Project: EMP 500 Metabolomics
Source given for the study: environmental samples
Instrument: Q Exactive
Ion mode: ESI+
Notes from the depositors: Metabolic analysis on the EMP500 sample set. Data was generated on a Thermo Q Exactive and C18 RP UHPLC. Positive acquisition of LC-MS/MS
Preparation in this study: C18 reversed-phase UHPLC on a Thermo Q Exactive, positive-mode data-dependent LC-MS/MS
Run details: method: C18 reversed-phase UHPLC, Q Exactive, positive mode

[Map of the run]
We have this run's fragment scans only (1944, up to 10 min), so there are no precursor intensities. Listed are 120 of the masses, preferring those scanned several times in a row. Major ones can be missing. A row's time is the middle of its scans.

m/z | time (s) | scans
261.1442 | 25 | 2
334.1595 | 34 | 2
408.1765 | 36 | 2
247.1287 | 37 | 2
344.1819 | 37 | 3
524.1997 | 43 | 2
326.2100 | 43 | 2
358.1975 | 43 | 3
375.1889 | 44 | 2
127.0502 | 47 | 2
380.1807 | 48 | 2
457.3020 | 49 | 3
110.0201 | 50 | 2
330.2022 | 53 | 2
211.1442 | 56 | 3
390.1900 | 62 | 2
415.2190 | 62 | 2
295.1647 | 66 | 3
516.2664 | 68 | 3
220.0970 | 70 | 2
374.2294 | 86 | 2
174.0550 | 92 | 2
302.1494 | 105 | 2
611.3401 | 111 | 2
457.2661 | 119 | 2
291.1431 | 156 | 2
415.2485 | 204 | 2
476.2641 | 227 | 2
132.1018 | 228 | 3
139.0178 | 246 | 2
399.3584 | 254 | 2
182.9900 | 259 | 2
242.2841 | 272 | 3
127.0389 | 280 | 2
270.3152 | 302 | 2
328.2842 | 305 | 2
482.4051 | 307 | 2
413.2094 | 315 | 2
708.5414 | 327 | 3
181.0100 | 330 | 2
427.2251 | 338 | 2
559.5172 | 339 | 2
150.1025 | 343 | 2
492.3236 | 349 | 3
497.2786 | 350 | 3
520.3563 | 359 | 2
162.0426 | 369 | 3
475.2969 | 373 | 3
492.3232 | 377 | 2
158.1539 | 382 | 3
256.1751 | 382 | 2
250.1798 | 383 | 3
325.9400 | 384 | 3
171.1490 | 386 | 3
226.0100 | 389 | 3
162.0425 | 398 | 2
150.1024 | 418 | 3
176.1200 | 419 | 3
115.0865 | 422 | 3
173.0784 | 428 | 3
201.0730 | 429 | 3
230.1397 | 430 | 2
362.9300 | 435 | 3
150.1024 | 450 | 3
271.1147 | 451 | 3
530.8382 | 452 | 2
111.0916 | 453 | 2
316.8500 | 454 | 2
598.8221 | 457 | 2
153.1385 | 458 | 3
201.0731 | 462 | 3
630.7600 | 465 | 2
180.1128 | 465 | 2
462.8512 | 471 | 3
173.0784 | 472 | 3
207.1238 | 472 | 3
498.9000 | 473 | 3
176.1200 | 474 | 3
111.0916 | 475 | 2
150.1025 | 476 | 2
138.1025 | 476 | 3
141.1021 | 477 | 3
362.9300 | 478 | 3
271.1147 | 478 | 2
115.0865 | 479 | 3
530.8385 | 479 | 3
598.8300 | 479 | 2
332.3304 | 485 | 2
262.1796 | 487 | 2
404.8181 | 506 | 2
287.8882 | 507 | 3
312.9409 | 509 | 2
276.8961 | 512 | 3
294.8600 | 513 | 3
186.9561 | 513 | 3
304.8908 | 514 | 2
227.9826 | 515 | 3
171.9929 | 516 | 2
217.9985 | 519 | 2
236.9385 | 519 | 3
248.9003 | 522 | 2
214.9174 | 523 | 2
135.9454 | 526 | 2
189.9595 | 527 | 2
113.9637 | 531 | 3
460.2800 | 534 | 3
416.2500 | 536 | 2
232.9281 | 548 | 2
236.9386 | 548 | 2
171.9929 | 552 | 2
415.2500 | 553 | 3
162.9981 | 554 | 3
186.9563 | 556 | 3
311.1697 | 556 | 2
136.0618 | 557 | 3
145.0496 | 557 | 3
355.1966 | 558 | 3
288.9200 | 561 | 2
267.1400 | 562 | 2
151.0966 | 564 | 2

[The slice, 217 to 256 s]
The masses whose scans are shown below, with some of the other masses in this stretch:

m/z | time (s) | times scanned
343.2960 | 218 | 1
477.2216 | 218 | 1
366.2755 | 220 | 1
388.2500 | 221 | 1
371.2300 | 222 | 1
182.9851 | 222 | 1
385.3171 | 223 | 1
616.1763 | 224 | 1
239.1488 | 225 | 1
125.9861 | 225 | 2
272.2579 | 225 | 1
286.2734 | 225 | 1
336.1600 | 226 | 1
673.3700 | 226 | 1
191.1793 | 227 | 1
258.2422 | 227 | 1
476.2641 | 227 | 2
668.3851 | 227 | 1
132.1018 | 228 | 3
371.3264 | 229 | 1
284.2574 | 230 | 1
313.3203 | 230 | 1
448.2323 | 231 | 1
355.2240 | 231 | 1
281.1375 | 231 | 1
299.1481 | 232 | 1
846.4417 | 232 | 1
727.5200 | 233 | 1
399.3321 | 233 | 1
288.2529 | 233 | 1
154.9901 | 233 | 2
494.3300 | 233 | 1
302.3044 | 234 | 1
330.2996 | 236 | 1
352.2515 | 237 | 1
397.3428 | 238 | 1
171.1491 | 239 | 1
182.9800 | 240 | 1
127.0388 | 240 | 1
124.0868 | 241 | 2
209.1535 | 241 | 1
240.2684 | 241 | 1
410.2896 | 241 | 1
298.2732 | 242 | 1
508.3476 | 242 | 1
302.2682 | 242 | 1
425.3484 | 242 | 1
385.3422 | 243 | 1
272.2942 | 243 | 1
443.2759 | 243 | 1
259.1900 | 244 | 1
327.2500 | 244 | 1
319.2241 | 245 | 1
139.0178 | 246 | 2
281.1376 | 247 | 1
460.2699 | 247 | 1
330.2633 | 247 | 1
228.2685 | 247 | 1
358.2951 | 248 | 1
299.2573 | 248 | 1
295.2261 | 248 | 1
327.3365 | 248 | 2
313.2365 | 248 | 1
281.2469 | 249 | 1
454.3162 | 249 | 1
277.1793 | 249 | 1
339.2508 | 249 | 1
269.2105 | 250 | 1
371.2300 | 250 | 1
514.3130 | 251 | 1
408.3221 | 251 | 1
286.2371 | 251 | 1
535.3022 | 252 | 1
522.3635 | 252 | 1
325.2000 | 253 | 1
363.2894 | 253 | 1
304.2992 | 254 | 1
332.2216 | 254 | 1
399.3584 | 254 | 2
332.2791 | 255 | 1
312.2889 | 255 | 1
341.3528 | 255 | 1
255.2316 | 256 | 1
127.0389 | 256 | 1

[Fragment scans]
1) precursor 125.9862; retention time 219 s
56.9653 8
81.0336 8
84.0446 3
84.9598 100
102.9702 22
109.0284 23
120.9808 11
Probably not a sample metabolite as such: calcium adduct ion, CaC3H4NO2+. Estimated probability 0.65.

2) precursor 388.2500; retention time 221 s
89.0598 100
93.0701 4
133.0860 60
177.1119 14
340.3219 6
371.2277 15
Tentative composition C23H34NO4+. This scan alone may not settle the call. Estimated probability 0.60.

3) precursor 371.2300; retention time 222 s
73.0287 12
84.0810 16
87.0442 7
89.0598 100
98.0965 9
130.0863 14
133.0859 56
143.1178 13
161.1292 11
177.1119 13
Fragments with one fitting formula: 143.1178 C7H15N2O+, 133.0859 C6H13O3+, 130.0863 C6H12NO2+, 98.0965 C6H12N+, 89.0598 C4H9O2+, 87.0442 C4H7O2+, 84.0810 C5H10N+, 73.0287 C3H5O2+. Formula: undetermined. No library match.

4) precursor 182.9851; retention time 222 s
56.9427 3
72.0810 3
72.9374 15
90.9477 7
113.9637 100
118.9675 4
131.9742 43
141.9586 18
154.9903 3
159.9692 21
Likely inorganic or metal-containing ion. Estimated probability 0.80.

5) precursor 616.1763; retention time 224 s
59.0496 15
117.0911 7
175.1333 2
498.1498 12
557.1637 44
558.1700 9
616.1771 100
Fragments with one fitting formula: 117.0911 C6H13O2+, 59.0496 C3H7O+. Formula candidates: C28H30N3O13+, score 0.08. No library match.

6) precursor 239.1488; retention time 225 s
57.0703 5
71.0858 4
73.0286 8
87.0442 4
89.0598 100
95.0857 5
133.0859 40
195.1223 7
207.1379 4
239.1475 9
[M+H]+ of C10H22O6, probably pentaethylene glycol, OCCOCCOCCOCCOCCO. Estimated probability 0.88. Class: Organooxygen compounds.
Structure candidates for C10H22O6 [M+H]+, most likely first: 0.88 pentaethylene glycol, OCCOCCOCCOCCOCCO; 0.12 something else
Peak assignments: 239.1475 C10H23O6+ (precursor); 195.1223 C8H19O5+; 133.0859 C6H13O3+ from *CCOCCOCCO; 95.0857 C7H11+; 89.0598 C4H9O2+ from *CCOCCO; 73.0286 C3H5O2+; 57.0703 C4H9+

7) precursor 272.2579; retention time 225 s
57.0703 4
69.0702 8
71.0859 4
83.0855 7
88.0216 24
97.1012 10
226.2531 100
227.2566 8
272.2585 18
Tentatively 2-aminohexadecanoic acid, CCCCCCCCCCCCCCC(N)C(=O)O or a related isomer (C16H33NO2, [M+H]+). Estimated probability 0.50. Class: Carboxylic acids and derivatives.
Peak assignments: 272.2585 C16H34NO2+ (precursor); 226.2531 C15H32N+; 97.1012 C7H13+; 83.0855 C6H11+; 71.0859 C5H11+; 69.0702 C5H9+; 57.0703 C4H9+

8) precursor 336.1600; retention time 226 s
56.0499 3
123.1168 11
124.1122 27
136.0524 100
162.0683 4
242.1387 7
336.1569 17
Formula candidates: C21H22NO3+, score 0.86. If C21H22NO3+: fragments: 124.1122 C8H14N+, 123.1168 C9H15+. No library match.

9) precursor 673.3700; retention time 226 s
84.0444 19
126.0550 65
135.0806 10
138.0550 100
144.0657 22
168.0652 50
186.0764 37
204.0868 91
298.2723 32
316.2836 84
Fragments with one fitting formula: 144.0657 C6H10NO3+, 138.0550 C7H8NO2+, 135.0806 C9H11O+, 126.0550 C6H8NO2+, 84.0444 C4H6NO+. Formula: undetermined. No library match.

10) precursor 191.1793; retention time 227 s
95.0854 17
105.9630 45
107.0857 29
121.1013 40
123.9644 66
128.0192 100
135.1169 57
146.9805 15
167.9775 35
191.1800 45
Tentative composition C14H23+. Much of the strong signal is not assigned to this ion.

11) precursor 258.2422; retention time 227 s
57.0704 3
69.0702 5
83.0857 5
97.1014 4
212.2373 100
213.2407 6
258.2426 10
Tentatively 2-aminopentadecanoic acid, CCCCCCCCCCCCCC(N)C(=O)O or a related isomer (C15H31NO2, [M+H]+). Estimated probability 0.55.
Peak assignments: 258.2426 C15H32NO2+ (precursor); 212.2373 C14H30N+; 83.0857 C6H11+; 69.0702 C5H9+

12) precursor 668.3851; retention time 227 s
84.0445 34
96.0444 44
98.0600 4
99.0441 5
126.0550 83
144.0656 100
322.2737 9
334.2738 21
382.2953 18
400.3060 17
Tentative composition C31H58NO14+. Estimated probability 0.51.
Peak assignments: 400.3060 C22H42NO5+; 382.2953 C22H40NO4+; 334.2738 C21H36NO2+; 322.2737 C20H36NO2+; 144.0656 C6H10NO3+; 126.0550 C6H8NO2+; 99.0441 C5H7O2+; 98.0600 C5H8NO+; 96.0444 C5H6NO+; 84.0445 C4H6NO+

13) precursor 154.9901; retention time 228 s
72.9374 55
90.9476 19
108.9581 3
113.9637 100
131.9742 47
Likely inorganic or metal-containing ion. Estimated probability 0.80.

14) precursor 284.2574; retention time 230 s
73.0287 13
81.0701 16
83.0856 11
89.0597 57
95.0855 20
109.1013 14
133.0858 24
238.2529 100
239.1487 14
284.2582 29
Likely formula C17H33NO2 ([M+H]+, ion C17H34NO2+). Estimated probability 0.89.
Structure candidates for C17H33NO2 [M+H]+, most likely first: 0.09 CCCCCCCCCCCC1CCCC(C(=O)O)N1 (in silico); 0.08 CCCCCCC=CCCCCCCCC(N)C(=O)O (in silico); 0.08 5-dodecylpyrrolidine-2-carboxylic acid, CCCCCCCCCCCCC1CCC(C(=O)O)N1; 0.75 something else
Peak assignments: 284.2582 C17H34NO2+ (precursor); 238.2529 C16H32N+; 109.1013 C8H13+; 95.0855 C7H11+; 83.0856 C6H11+; 81.0701 C6H9+; 73.0287 C3H5O2+

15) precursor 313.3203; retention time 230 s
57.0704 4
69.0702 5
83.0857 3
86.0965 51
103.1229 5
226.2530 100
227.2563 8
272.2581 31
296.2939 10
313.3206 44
Mass differences fit NH3 to 296.2939. Fragments with one fitting formula: 86.0965 C5H12N+. Formula: undetermined. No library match.

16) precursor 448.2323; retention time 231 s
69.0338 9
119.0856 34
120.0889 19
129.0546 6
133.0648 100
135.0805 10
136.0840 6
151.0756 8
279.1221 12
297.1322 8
Likely formula C24H30O7 ([M+NH4]+, ion C24H34NO7+). Estimated probability 0.77.
Peak assignments: 297.1322 C15H21O6+; 279.1221 C15H19O5+; 151.0756 C9H11O2+; 135.0805 C9H11O+; 133.0648 C9H9O+; 129.0546 C6H9O3+; 119.0856 C9H11+; 69.0338 C4H5O+

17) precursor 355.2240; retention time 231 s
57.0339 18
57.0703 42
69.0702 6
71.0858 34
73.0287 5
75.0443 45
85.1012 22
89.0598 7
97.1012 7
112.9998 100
Tentative composition C21H32NaO3+. This ion alone may not settle the call. Estimated probability 0.73.
Peak assignments: 97.1012 C7H13+; 85.1012 C6H13+; 75.0443 C3H7O2+; 73.0287 C3H5O2+; 71.0858 C5H11+; 69.0702 C5H9+; 57.0703 C4H9+; 57.0339 C3H5O+

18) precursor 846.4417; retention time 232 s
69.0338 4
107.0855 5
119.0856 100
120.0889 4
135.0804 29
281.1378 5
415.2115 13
Tentative composition C48H64NO12+. This ion alone may not settle the call. Estimated probability 0.71.
Peak assignments: 415.2115 C24H31O6+; 281.1378 C15H21O5+; 135.0804 C9H11O+; 119.0856 C9H11+; 107.0855 C8H11+

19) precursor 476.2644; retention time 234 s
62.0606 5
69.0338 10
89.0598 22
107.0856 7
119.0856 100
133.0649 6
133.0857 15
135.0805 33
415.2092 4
Tentative composition C26H38NO7+. This scan alone may not settle the call. Estimated probability 0.70.
Peak assignments: 135.0805 C9H11O+; 133.0649 C9H9O+; 119.0856 C9H11+; 107.0856 C8H11+; 69.0338 C4H5O+

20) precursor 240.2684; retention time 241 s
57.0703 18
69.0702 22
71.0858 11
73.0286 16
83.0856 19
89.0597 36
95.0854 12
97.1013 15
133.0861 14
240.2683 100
Tentative composition C16H34N+.

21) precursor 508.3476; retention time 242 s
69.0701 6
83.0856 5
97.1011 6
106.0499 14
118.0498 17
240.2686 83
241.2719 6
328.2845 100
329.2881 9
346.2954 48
A weak lead: HexCer 19:0;O3, C25H49NO9, [M+H]+. Estimated probability 0.51.
Peak assignments: 346.2954 C19H40NO4+; 328.2845 C19H38NO3+; 240.2686 C16H34N+; 118.0498 C4H8NO3+; 106.0499 C3H8NO3+; 97.1011 C7H13+; 83.0856 C6H11+; 69.0701 C5H9+

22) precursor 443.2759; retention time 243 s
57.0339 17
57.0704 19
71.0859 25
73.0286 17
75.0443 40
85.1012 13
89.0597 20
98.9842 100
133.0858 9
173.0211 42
Tentative composition C25H40NaO5+. This scan alone may not settle the call. Estimated probability 0.72.
Structure candidates for C25H40O5 [M+Na]+, most likely first: 0.13 O=C(C=Cc1ccc(O)cc1)OC(CCCCCCO)CCCCCCCCCO; 0.87 something else
Peak assignments: 173.0211 C8H6NaO3+; 85.1012 C6H13+; 75.0443 C3H7O2+; 73.0286 C3H5O2+; 71.0859 C5H11+; 57.0704 C4H9+; 57.0339 C3H5O+

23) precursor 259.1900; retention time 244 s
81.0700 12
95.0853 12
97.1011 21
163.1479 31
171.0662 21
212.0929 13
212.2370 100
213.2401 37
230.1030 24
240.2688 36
Ion formula C14H27O4+; adduct and structure open. Much of the strong signal is not assigned to this ion.

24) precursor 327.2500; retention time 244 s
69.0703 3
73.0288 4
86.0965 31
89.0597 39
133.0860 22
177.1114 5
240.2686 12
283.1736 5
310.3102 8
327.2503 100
Fragments with one fitting formula: 133.0860 C6H13O3+, 89.0597 C4H9O2+, 86.0965 C5H12N+, 73.0288 C3H5O2+, 69.0703 C5H9+. Formula: undetermined. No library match.

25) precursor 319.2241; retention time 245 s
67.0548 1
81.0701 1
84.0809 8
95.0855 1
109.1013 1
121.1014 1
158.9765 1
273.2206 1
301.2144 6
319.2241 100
Mass differences fit H2O to 301.2144. Fragments with one fitting formula: 121.1014 C9H13+, 109.1013 C8H13+, 95.0855 C7H11+, 84.0809 C5H10N+, 81.0701 C6H9+, 67.0548 C5H7+. Formula: undetermined. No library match.

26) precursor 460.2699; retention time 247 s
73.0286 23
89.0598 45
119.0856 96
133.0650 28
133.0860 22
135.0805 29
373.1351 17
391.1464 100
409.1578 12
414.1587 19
Likely formula C26H34O6 ([M+NH4]+, ion C26H38NO6+). This scan alone may not settle the call. Estimated probability 0.74.
Peak assignments: 135.0805 C9H11O+; 133.0650 C9H9O+; 119.0856 C9H11+; 73.0286 C3H5O2+

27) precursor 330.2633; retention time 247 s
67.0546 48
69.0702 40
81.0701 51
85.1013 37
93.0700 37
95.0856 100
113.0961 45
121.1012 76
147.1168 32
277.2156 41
Tentatively CCCCCC1OC1CC1OC1CCCCCCCC(=O)O or a related isomer (C18H32O4, [M+NH4]+). Estimated probability 0.52.
Structure candidates for C18H32O4 [M+NH4]+, most likely first: 0.41 CCCCCC1OC1CC1OC1CCCCCCCC(=O)O; 0.59 something else
Peak assignments: 277.2156 C18H29O2+; 147.1168 C11H15+; 121.1012 C9H13+; 113.0961 C7H13O+; 95.0856 C7H11+; 93.0700 C7H9+; 85.1013 C6H13+; 81.0701 C6H9+; 69.0702 C5H9+; 67.0546 C5H7+

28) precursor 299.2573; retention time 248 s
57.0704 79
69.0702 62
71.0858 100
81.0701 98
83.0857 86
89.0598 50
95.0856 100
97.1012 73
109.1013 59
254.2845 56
Likely formula C18H34O3 ([M+H]+, ion C18H35O3+). Estimated probability 0.83. Class: Fatty Acyls.
Peak assignments: 109.1013 C8H13+; 97.1012 C7H13+; 95.0856 C7H11+; 83.0857 C6H11+; 81.0701 C6H9+; 71.0858 C5H11+; 69.0702 C5H9+; 57.0704 C4H9+

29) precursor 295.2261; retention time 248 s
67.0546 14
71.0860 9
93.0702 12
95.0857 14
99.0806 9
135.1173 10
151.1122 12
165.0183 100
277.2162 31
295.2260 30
Appears at about the same time as scan 27, and the two masses fit one molecule, C18H32O4, as [M+NH4]+ there and [M+H-H2O]+ here. The ion is then C18H31O3+.

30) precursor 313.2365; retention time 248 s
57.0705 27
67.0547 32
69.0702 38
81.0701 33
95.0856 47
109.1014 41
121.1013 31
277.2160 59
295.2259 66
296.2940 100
Appears at about the same time as scan 27, and the two masses fit one molecule, C18H32O4, as [M+NH4]+ there and [M+H]+ here. Without that clue: Mass differences fit H2O to 295.2259, 2 H2O to 277.2160. Fragments with one fitting formula: 121.1013 C9H13+, 109.1014 C8H13+, 95.0856 C7H11+, 81.0701 C6H9+, 69.0702 C5H9+, 67.0547 C5H7+, 57.0705 C4H9+. Formula: undetermined. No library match.

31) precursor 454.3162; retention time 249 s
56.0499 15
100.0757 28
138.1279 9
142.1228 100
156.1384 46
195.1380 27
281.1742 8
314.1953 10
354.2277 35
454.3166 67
Likely formula C25H43NO6 ([M+H]+, ion C25H44NO6+). Estimated probability 0.77.
Peak assignments: 454.3166 C25H44NO6+ (precursor); 354.2277 C19H32NO5+; 314.1953 C16H28NO5+; 281.1742 C16H25O4+; 195.1380 C12H19O2+; 156.1384 C9H18NO+; 142.1228 C8H16NO+; 138.1279 C9H16N+; 100.0757 C5H10NO+; 56.0499 C3H6N+

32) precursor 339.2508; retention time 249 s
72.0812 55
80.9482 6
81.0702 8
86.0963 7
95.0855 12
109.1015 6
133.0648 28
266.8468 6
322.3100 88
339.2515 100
Ion formula C18H36NaO4+; adduct and structure open. This scan alone may not settle the call.

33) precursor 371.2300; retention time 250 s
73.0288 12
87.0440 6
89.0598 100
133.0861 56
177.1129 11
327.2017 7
[M+H]+ of C16H34O9; probably Octaethylene glycol, OCCOCCOCCOCCOCCOCCOCCOCCO or a near isomer. Estimated probability 0.77.
Structure candidates for C16H34O9 [M+H]+, most likely first: 0.46 Octaethylene glycol, OCCOCCOCCOCCOCCOCCOCCOCCO; 0.54 something else
Peak assignments: 327.2017 C14H31O8+; 177.1129 C8H17O4+; 133.0861 C6H13O3+; 89.0598 C4H9O2+; 87.0440 C4H7O2+; 73.0288 C3H5O2+

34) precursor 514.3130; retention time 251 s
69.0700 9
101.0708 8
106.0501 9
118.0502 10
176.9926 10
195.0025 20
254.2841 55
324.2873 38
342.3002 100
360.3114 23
Fragments with one fitting formula: 118.0502 C4H8NO3+, 106.0501 C3H8NO3+, 101.0708 C4H9N2O+, 69.0700 C5H9+. Formula: undetermined. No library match.

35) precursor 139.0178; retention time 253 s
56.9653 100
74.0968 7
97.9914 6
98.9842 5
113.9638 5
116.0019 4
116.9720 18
Likely inorganic or metal-containing ion. Estimated probability 0.80.

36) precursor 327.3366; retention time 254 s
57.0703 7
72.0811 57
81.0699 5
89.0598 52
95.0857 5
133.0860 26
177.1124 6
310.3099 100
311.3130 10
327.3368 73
Tentatively palmitoylputrescine, CCCCCCCCCCCCCCCC(=O)NCCCCN or a related isomer (C20H42N2O, [M+H]+). Estimated probability 0.58. Class: Fatty Acyls.
Structure candidates for C20H42N2O [M+H]+, most likely first: 0.47 palmitoylputrescine, CCCCCCCCCCCCCCCC(=O)NCCCCN; 0.53 something else
Peak assignments: 327.3368 C20H43N2O+ (precursor); 310.3099 C20H40NO+; 95.0857 C7H11+; 81.0699 C6H9+; 72.0811 C4H10N+; 57.0703 C4H9+

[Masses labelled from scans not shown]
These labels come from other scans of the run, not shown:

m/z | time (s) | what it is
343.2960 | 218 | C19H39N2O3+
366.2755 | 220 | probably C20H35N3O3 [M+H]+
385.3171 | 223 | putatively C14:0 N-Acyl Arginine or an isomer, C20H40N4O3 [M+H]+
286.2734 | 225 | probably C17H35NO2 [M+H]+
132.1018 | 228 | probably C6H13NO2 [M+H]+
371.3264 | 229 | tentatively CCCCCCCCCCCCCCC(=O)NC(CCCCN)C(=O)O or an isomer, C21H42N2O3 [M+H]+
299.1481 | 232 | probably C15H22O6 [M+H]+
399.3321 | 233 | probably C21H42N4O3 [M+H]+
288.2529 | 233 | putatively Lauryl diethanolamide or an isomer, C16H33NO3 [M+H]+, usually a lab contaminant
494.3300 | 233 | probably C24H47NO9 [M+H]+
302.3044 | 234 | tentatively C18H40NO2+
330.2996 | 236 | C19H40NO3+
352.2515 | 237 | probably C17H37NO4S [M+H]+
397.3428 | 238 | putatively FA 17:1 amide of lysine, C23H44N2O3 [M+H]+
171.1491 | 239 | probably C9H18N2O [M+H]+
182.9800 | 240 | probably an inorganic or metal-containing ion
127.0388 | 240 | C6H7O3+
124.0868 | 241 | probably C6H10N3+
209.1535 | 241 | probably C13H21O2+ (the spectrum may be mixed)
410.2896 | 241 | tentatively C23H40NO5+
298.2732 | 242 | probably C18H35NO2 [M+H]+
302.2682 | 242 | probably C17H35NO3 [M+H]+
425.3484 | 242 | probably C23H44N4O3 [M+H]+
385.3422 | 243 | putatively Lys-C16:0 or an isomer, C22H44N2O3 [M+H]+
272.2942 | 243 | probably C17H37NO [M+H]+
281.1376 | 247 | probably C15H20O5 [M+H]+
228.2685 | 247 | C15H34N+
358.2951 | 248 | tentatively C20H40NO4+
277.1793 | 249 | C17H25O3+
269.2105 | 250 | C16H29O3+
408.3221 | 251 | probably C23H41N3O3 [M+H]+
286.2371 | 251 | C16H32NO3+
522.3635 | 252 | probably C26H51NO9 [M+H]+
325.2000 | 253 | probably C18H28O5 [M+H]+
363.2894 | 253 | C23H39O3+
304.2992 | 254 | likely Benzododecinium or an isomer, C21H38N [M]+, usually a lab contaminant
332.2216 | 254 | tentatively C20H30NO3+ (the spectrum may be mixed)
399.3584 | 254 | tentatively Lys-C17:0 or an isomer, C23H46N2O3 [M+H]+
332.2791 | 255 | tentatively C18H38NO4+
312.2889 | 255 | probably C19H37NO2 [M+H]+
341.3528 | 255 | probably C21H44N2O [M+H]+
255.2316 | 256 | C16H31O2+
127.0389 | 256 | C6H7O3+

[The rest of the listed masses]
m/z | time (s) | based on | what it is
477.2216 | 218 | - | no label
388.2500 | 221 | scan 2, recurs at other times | tentatively C23H34NO4+ (perhaps background, or a peak's tail)
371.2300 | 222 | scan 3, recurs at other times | no label (perhaps background, or a peak's tail)
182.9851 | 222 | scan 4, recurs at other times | probably an inorganic or metal-containing ion (perhaps background, or a peak's tail)
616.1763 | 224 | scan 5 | no label
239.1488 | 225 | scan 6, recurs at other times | likely pentaethylene glycol, C10H22O6 [M+H]+, usually a lab contaminant (perhaps background, or a peak's tail)
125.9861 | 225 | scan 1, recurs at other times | probably a calcium adduct ion (perhaps background, or a peak's tail)
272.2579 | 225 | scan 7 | tentatively 2-aminohexadecanoic acid or an isomer, C16H33NO2 [M+H]+
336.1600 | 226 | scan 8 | no label
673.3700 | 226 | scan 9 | no label
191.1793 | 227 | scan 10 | tentatively C14H23+ (the spectrum may be mixed)
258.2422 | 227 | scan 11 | tentatively 2-aminopentadecanoic acid or an isomer, C15H31NO2 [M+H]+
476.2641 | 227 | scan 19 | tentatively C26H38NO7+
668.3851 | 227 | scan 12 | tentatively C31H58NO14+
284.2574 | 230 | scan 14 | probably C17H33NO2 [M+H]+
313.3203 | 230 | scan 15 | no label
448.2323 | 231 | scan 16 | probably C24H30O7 [M+NH4]+
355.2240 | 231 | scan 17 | tentatively C21H32NaO3+
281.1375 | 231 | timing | probably [M+H-H2O]+ of the molecule that gives 299.1481 (C15H22O6)
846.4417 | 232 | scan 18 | tentatively C48H64NO12+
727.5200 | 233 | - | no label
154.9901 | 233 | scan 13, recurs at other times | probably an inorganic or metal-containing ion (perhaps background, or a peak's tail)
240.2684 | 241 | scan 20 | tentatively C16H34N+
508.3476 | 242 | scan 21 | tentatively HexCer 19:0;O3, C25H49NO9 [M+H]+
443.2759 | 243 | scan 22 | tentatively C25H40NaO5+
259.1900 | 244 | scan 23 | probably C14H27O4+ (the spectrum may be mixed)
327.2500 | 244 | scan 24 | no label
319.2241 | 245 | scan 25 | no label
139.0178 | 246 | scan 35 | probably an inorganic or metal-containing ion
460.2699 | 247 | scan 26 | probably C26H34O6 [M+NH4]+
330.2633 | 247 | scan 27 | tentatively CCCCCC1OC1CC1OC1CCCCCCCC(=O)O or an isomer, C18H32O4 [M+NH4]+
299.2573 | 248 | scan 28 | probably C18H34O3 [M+H]+
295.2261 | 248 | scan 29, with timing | probably [M+H-H2O]+ of the molecule that gives 330.2633 (tentatively CCCCCC1OC1CC1OC1CCCCCCCC(=O)O or an isomer)
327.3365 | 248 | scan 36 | tentatively palmitoylputrescine or an isomer, C20H42N2O [M+H]+
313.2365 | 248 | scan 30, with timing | probably [M+H]+ of the molecule that gives 330.2633 (tentatively CCCCCC1OC1CC1OC1CCCCCCCC(=O)O or an isomer)
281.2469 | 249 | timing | probably [M+H-H2O]+ of the molecule that gives 299.2573 (C18H34O3)
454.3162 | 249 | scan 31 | probably C25H43NO6 [M+H]+
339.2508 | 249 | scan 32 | probably C18H36NaO4+
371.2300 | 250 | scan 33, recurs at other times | likely Octaethylene glycol or an isomer, C16H34O9 [M+H]+, usually a lab contaminant (perhaps background, or a peak's tail)
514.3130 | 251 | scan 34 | no label
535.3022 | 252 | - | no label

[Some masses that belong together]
- At 232 s, 2 masses probably come from one molecule, C15H22O6: 299.1481 [M+H]+ and 281.1375 [M+H-H2O]+.
- At 247 s, 3 masses probably come from one molecule, tentatively CCCCCC1OC1CC1OC1CCCCCCCC(=O)O or an isomer (C18H32O4): 330.2633 [M+NH4]+, 313.2365 [M+H]+ and 295.2261 [M+H-H2O]+.
- At 248 s, 2 masses probably come from one molecule, C18H34O3: 299.2573 [M+H]+ and 281.2469 [M+H-H2O]+.